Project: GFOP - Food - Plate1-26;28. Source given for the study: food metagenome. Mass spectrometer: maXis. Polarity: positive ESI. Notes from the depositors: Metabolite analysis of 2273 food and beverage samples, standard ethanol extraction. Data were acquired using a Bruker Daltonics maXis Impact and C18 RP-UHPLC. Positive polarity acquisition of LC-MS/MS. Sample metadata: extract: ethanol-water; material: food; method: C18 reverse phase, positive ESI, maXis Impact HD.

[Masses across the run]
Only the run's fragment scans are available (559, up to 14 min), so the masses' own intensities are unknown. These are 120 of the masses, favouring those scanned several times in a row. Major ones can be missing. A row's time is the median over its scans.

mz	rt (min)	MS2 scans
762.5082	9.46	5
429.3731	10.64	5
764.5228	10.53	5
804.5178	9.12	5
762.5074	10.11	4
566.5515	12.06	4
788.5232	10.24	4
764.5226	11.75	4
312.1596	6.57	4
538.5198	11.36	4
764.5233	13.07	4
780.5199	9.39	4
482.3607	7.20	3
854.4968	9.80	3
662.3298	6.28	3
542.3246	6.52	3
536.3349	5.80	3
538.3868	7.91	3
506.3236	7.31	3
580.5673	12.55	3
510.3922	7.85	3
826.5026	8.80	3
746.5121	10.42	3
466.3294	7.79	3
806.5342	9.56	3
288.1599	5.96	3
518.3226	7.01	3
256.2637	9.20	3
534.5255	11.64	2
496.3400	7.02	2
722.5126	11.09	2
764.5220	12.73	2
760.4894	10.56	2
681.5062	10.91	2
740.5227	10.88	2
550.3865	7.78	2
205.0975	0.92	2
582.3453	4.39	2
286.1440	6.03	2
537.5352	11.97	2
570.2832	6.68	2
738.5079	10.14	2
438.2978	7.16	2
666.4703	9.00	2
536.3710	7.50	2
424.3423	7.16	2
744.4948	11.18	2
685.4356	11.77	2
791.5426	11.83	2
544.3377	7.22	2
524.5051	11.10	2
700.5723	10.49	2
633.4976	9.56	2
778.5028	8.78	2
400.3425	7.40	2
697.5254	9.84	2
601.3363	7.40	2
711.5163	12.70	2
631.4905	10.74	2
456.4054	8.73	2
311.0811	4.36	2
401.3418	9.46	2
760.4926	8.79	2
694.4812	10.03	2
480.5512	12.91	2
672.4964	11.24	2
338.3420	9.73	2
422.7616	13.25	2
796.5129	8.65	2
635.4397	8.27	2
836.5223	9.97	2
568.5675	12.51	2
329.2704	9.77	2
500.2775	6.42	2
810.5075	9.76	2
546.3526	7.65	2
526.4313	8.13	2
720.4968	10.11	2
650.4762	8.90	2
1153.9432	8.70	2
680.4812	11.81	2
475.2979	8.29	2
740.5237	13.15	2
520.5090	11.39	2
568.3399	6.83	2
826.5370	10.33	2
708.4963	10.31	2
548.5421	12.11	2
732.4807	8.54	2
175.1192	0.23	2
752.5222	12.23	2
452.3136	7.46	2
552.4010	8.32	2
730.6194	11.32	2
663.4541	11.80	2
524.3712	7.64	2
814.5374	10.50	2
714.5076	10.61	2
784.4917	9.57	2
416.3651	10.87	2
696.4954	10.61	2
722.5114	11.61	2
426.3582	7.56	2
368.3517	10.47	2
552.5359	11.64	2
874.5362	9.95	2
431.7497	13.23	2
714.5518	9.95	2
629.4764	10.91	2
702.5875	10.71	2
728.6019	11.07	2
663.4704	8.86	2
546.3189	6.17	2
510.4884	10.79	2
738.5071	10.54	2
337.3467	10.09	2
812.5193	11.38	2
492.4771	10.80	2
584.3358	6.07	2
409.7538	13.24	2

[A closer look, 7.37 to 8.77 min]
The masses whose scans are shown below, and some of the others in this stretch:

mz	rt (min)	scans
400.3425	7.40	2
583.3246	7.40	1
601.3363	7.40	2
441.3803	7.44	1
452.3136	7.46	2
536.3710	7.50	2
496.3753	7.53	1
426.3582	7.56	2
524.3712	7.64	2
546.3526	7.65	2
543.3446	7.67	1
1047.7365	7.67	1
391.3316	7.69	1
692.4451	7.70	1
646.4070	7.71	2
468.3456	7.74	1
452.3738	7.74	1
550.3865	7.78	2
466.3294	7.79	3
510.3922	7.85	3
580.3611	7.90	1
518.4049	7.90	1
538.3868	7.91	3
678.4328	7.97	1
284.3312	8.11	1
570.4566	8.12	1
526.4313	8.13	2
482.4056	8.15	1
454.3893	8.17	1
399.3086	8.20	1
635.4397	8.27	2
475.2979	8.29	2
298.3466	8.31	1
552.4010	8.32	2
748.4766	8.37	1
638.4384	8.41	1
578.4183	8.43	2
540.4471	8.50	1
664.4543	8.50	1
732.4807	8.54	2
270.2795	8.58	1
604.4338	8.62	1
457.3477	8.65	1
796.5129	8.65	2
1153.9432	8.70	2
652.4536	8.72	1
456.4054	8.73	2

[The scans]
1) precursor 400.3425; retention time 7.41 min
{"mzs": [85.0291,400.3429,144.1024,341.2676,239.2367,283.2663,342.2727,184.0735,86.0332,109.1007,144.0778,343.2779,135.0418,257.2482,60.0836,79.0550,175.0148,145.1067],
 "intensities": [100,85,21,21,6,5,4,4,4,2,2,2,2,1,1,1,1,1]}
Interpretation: The ion is C23H46NO4+. Estimated probability 1.00. Likely class: Fatty Acyls.
Fragment ions: 85.0291: C4H5O2+; 144.1024: C7H14NO2+; 239.2367: C16H31O+; 400.3429: C23H46NO4+ (precursor)

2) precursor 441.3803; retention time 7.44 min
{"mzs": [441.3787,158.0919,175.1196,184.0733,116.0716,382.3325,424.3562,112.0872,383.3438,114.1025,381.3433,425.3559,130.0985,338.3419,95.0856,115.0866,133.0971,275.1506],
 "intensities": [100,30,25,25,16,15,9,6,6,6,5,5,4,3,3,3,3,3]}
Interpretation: Fragments with one fitting formula: 133.0971 C5H13N2O2+, 115.0866 C5H11N2O+, 114.1025 C5H12N3+, 112.0872 C5H10N3+, 95.0856 C7H11+. Formula: undetermined. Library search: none.

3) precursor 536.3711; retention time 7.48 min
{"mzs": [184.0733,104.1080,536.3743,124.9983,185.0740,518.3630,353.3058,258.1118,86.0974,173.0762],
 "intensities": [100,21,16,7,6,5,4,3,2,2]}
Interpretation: Level 3: LPC 19:1 | C27H54NO7P | [M+H]+.
Fragment ions: 104.1080: C5H14NO+; 518.3630: C27H53NO6P+; 536.3743: C27H55NO7P+ (precursor)

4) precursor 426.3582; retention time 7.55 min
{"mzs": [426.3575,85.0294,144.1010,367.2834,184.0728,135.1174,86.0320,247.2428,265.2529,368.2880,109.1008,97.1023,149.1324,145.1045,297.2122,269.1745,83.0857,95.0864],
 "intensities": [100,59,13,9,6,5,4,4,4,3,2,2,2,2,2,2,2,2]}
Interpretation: acylcarnitine; CAR 18:1; C25H47NO4; [M+H]+.
Fragment ions: 85.0294: C4H5O2+; 109.1008: C8H13+; 135.1174: C10H15+; 247.2428: C18H31+; 265.2529: C18H33O+; 426.3575: C25H48NO4+ (precursor)

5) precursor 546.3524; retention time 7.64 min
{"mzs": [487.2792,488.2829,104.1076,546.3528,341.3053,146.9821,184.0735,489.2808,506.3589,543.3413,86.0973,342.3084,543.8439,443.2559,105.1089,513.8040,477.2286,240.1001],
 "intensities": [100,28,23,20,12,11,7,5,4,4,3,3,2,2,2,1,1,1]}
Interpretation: C26H54NO7P, seen as [M+Na]+: LPC 18:0. Belongs to lysophosphatidylcholine.
Fragment ions: 86.0973: C5H12N+; 104.1076: C5H14NO+; 146.9821: C2H5NaO4P+; 341.3053: C21H41O3+; 487.2792: C23H45NaO7P+

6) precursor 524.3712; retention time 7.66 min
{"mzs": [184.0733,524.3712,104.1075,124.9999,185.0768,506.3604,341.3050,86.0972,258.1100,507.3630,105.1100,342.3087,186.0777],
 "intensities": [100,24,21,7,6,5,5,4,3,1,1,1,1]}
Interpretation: Comes out with scan 5, and the two masses fit one molecule, C26H54NO7P, as [M+Na]+ there and [M+H]+ here. LPC 18:0, C26H54NO7P, [M+H]+; lysophosphatidylcholine by its class-specific fragments.
Fragment ions: 104.1075: C5H14NO+; 124.9999: C2H6O4P+; 341.3050: C21H41O3+; 506.3604: C26H53NO6P+; 524.3712: C26H55NO7P+ (precursor)

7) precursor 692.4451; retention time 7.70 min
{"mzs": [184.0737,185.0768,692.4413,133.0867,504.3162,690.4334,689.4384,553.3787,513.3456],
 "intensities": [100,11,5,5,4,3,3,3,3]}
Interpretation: Ranked ion formulas (unconfirmed): C35H63N3NaO9+ 0.41. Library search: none.

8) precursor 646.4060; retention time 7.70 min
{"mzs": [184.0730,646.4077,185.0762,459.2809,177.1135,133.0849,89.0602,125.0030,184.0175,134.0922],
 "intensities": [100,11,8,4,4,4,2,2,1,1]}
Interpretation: Best ion formula, uncertain: C33H61NO9P+.

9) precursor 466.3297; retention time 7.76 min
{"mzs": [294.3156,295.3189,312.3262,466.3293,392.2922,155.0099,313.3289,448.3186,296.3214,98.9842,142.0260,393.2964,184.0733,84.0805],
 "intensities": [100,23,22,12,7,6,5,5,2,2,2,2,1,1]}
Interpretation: C23H49NO6P+; most likely C23H48NO6P as [M+H]+. No structure assigned. Estimated probability 0.98. Likely class: Glycerophospholipids.
Structure candidates for C23H48NO6P [M+H]+, most likely first: CCCCCCCCC=CCCCCCCCCNCCOP(=O)(O)OCC(O)CO (in silico), p=0.09; other, p=0.91
Fragment ions: 155.0099: C3H8O5P+; 294.3156: C20H40N+; 312.3262: C20H42NO+; 392.2922: C20H43NO4P+; 448.3186: C23H47NO5P+; 466.3293: C23H49NO6P+ (precursor)

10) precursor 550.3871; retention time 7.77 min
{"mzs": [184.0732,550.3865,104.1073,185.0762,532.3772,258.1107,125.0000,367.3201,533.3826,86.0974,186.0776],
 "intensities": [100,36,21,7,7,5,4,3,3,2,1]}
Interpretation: lysophosphatidylcholine; LPC 20:1; C28H56NO7P; [M+H]+.
Fragment ions: 104.1073: C5H14NO+; 258.1107: C8H21NO6P+; 532.3772: C28H55NO6P+; 550.3865: C28H57NO7P+ (precursor)

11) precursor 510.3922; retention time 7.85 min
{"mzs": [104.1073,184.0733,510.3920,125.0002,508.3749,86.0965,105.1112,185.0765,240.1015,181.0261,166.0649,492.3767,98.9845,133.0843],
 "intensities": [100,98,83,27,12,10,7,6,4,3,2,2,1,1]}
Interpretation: C26H56NO6P, seen as [M+H]+: LPC O-18:0.
Fragment ions: 86.0965: C5H12N+; 104.1073: C5H14NO+; 125.0002: C2H6O4P+; 510.3920: C26H57NO6P+ (precursor)

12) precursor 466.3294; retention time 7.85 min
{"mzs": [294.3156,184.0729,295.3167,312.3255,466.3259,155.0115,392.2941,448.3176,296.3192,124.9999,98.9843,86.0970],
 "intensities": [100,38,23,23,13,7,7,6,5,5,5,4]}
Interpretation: C23H49NO6P+; most likely C23H48NO6P as [M+H]+. No structure assigned. Estimated probability 0.96.
Structure candidates for C23H48NO6P [M+H]+, most likely first: CCCCCCCCC=CCCCCCCCCNCCOP(=O)(O)OCC(O)CO (in silico), p=0.09; other, p=0.91
Fragment ions: 98.9843: H4O4P+; 124.9999: C2H6O4P+; 155.0115: C3H8O5P+; 294.3156: C20H40N+; 392.2941: C20H43NO4P+; 466.3259: C23H49NO6P+ (precursor)

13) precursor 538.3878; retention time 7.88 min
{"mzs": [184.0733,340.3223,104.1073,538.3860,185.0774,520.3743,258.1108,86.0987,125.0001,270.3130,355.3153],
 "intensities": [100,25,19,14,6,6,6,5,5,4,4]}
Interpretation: Fragments are those of a lysophosphatidylcholine. Mass fits LPC 19:0, C27H56NO7P, as [M+H]+.
Fragment ions: 104.1073: C5H14NO+; 125.0001: C2H6O4P+; 258.1108: C8H21NO6P+; 340.3223: C21H42NO2+; 538.3860: C27H57NO7P+ (precursor)

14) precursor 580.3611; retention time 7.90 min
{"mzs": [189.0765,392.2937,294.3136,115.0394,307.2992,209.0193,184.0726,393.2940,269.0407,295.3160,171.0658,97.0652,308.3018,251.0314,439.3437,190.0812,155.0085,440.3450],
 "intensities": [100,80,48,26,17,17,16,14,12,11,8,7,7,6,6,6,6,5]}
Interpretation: The ion is C28H55NO9P+. Estimated probability 0.93. Likely class: Glycerophospholipids.
Fragment ions: 97.0652: C6H9O+; 115.0394: C5H7O3+; 171.0658: C8H11O4+; 189.0765: C8H13O5+; 251.0314: C8H12O7P+; 307.2992: C21H39O+; 392.2937: C20H43NO4P+; 439.3437: C26H47O5+

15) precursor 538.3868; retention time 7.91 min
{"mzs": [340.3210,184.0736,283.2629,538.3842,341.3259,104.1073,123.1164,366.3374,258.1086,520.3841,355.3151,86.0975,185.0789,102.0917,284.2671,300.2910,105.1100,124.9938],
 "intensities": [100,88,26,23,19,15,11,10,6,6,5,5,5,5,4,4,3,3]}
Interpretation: LPC 19:0, C27H56NO7P, [M+H]+; lysophosphatidylcholine by its class-specific fragments.
Fragment ions: 86.0975: C5H12N+; 102.0917: C5H12NO+; 104.1073: C5H14NO+; 123.1164: C9H15+; 283.2629: C18H35O2+; 340.3210: C21H42NO2+; 366.3374: C23H44NO2+; 538.3842: C27H57NO7P+ (precursor)

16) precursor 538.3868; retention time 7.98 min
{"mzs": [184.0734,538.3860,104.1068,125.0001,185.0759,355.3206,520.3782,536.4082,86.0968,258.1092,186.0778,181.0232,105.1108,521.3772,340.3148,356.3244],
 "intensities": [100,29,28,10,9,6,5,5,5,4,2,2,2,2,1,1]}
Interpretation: [M+H]+ of LPC 19:0, C27H56NO7P (rule-based lipid annotation).
Fragment ions: 86.0968: C5H12N+; 104.1068: C5H14NO+; 125.0001: C2H6O4P+; 355.3206: C22H43O3+; 520.3782: C27H55NO6P+; 538.3860: C27H57NO7P+ (precursor)

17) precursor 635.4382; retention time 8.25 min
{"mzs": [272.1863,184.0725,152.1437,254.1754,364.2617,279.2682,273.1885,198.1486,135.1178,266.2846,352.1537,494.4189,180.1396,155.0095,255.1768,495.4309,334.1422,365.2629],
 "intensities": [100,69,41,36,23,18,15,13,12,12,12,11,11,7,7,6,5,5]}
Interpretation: Neutral losses: C2H8NO4P to 494.4189. Fragments with one fitting formula: 152.1437 C10H18N+. Formula: undetermined. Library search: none.

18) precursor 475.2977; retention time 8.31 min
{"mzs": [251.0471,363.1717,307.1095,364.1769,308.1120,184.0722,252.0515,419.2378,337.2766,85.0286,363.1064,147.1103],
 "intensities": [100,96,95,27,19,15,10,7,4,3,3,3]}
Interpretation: C28H44O4P+; most likely C28H43O4P as [M+H]+. No structure assigned. Estimated probability 0.90. Likely class: Organic phosphoric acids and derivatives.
Fragment ions: 251.0471: C12H12O4P+; 307.1095: C16H20O4P+; 363.1717: C20H28O4P+

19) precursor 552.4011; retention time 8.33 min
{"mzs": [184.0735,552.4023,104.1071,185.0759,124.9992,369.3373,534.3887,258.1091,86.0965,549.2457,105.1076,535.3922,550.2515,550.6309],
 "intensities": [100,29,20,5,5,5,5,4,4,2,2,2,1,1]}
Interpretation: [M+H]+ of LPC 20:0, C28H58NO7P (rule-based lipid annotation).
Fragment ions: 86.0965: C5H12N+; 104.1071: C5H14NO+; 124.9992: C2H6O4P+; 369.3373: C23H45O3+; 552.4023: C28H59NO7P+ (precursor)

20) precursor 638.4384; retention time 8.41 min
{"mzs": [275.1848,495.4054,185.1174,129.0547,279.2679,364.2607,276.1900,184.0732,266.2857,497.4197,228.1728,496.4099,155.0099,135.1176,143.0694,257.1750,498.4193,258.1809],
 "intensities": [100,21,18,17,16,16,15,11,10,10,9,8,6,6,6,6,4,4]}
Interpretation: Fragments with one fitting formula: 135.1176 C10H15+, 129.0547 C6H9O3+. Formula: undetermined. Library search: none.

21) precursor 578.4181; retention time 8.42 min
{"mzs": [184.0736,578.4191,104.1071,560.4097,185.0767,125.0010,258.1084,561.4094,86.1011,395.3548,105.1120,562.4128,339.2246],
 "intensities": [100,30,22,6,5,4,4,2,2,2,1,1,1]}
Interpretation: Fragments are those of a lysophosphatidylcholine. Mass fits LPC 22:1, C30H60NO7P, as [M+H]+.
Fragment ions: 104.1071: C5H14NO+; 560.4097: C30H59NO6P+; 578.4191: C30H61NO7P+ (precursor)

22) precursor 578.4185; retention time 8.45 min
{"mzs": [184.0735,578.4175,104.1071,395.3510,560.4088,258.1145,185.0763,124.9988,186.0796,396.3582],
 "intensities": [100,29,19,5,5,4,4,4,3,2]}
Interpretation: Level 3: LPC 22:1 | C30H60NO7P | [M+H]+.
Fragment ions: 104.1071: C5H14NO+; 560.4088: C30H59NO6P+; 578.4175: C30H61NO7P+ (precursor)

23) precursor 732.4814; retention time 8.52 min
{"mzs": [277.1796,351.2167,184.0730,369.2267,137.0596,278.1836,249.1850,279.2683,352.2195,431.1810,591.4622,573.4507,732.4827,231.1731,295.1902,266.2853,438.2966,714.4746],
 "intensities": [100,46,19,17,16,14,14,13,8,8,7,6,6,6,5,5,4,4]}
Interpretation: Best ion formula, uncertain: C38H71NO10P+. Estimated probability 0.76. Likely class: Glycerophospholipids.
Fragment ions: 137.0596: C8H9O2+; 249.1850: C16H25O2+; 266.2853: C18H36N+; 277.1796: C17H25O3+; 279.2683: C19H35O+; 295.1902: C17H27O4+; 351.2167: C20H31O5+; 573.4507: C36H61O5+; 591.4622: C36H63O6+; 714.4746: C38H69NO9P+; 732.4827: C38H71NO10P+ (precursor)

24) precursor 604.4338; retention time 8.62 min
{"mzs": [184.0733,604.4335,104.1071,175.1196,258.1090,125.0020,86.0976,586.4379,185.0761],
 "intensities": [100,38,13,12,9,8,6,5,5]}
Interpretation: LPC 24:2, C32H62NO7P, [M+H]+; lysophosphatidylcholine by its class-specific fragments.
Fragment ions: 86.0976: C5H12N+; 104.1071: C5H14NO+; 604.4335: C32H63NO7P+ (precursor)

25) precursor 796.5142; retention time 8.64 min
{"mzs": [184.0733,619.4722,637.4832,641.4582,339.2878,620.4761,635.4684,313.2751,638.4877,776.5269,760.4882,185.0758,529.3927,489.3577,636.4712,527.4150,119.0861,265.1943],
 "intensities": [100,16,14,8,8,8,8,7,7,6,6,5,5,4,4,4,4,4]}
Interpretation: The ion is C43H75NO10P+. Estimated probability 0.92. Likely class: Glycerophospholipids.
Fragment ions: 313.2751: C19H37O3+; 489.3577: C30H49O5+

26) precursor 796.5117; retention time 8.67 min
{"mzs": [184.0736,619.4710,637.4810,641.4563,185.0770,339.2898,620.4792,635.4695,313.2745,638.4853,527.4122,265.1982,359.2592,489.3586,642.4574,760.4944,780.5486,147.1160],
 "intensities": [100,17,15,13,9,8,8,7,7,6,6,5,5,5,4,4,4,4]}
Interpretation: The ion is C43H75NO10P+. Estimated probability 0.92. Likely class: Glycerophospholipids.
Fragment ions: 313.2745: C19H37O3+; 339.2898: C21H39O3+; 359.2592: C23H35O3+; 489.3586: C30H49O5+; 527.4122: C34H55O4+; 619.4710: C34H68O7P+; 635.4695: C41H63O5+; 637.4810: C34H70O8P+; 641.4563: C36H66O7P+

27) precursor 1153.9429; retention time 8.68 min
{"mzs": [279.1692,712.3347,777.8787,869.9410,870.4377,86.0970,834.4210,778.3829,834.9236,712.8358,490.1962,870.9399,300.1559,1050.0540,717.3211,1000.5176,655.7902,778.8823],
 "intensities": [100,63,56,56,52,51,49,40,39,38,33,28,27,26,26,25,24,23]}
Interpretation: Fragments with one fitting formula: 86.0970 C5H12N+. Possible markers: 86.0970 (leucine or isoleucine immonium). Formula: undetermined. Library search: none.

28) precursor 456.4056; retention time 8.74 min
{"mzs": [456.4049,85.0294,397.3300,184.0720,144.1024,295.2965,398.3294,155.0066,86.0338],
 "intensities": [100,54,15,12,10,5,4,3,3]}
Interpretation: CAR 20:0, C27H53NO4, [M+H]+; acylcarnitine by its class-specific fragments.
Fragment ions: 85.0294: C4H5O2+; 144.1024: C7H14NO2+; 456.4049: C27H54NO4+ (precursor)

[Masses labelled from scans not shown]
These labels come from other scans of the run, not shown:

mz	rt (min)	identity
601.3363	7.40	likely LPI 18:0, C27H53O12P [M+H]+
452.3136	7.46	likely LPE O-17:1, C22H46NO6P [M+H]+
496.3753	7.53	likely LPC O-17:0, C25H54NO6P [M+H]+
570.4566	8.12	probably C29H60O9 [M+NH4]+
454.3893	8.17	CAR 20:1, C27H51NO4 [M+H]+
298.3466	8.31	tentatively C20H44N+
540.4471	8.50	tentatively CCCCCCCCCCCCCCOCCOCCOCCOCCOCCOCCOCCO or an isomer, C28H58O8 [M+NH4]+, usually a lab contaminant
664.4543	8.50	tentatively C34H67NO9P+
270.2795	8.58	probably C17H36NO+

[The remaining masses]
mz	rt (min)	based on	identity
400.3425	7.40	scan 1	C23H46NO4+
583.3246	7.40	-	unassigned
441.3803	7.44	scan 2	unassigned
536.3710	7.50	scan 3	LPC 19:1, C27H54NO7P [M+H]+
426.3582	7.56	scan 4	CAR 18:1, C25H47NO4 [M+H]+
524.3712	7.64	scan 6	LPC 18:0, C26H54NO7P [M+H]+
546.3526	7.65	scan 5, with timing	probably [M+Na]+ of the molecule that gives 524.3712 (LPC 18:0)
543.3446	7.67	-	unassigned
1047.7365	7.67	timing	probably [2M+H]+ of the molecule that gives 524.3712 (LPC 18:0)
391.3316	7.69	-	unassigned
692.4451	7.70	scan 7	unassigned
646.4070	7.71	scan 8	tentatively C33H61NO9P+
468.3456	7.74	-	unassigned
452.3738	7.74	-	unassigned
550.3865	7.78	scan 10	LPC 20:1, C28H56NO7P [M+H]+
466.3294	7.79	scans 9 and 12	probably C23H48NO6P [M+H]+
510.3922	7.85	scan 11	putatively LPC O-18:0, C26H56NO6P [M+H]+
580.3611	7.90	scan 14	C28H55NO9P+
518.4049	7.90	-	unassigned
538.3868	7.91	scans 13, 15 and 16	LPC 19:0, C27H56NO7P [M+H]+
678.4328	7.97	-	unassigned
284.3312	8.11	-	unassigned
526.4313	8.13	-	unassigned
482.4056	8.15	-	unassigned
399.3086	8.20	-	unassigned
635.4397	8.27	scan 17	unassigned
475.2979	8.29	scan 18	probably C28H43O4P [M+H]+
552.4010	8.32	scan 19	LPC 20:0, C28H58NO7P [M+H]+
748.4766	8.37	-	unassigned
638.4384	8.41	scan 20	unassigned
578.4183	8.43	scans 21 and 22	LPC 22:1, C30H60NO7P [M+H]+
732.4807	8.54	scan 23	tentatively C38H71NO10P+
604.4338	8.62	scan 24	LPC 24:2, C32H62NO7P [M+H]+
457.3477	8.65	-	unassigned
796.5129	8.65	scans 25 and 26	C43H75NO10P+
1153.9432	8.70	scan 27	unassigned
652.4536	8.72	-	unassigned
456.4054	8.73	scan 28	CAR 20:0, C27H53NO4 [M+H]+

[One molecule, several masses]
- At 7.64 min, 3 masses probably come from one molecule, LPC 18:0 (C26H54NO7P): 524.3712 [M+H]+, 546.3526 [M+Na]+ and 1047.7365 [2M+H]+.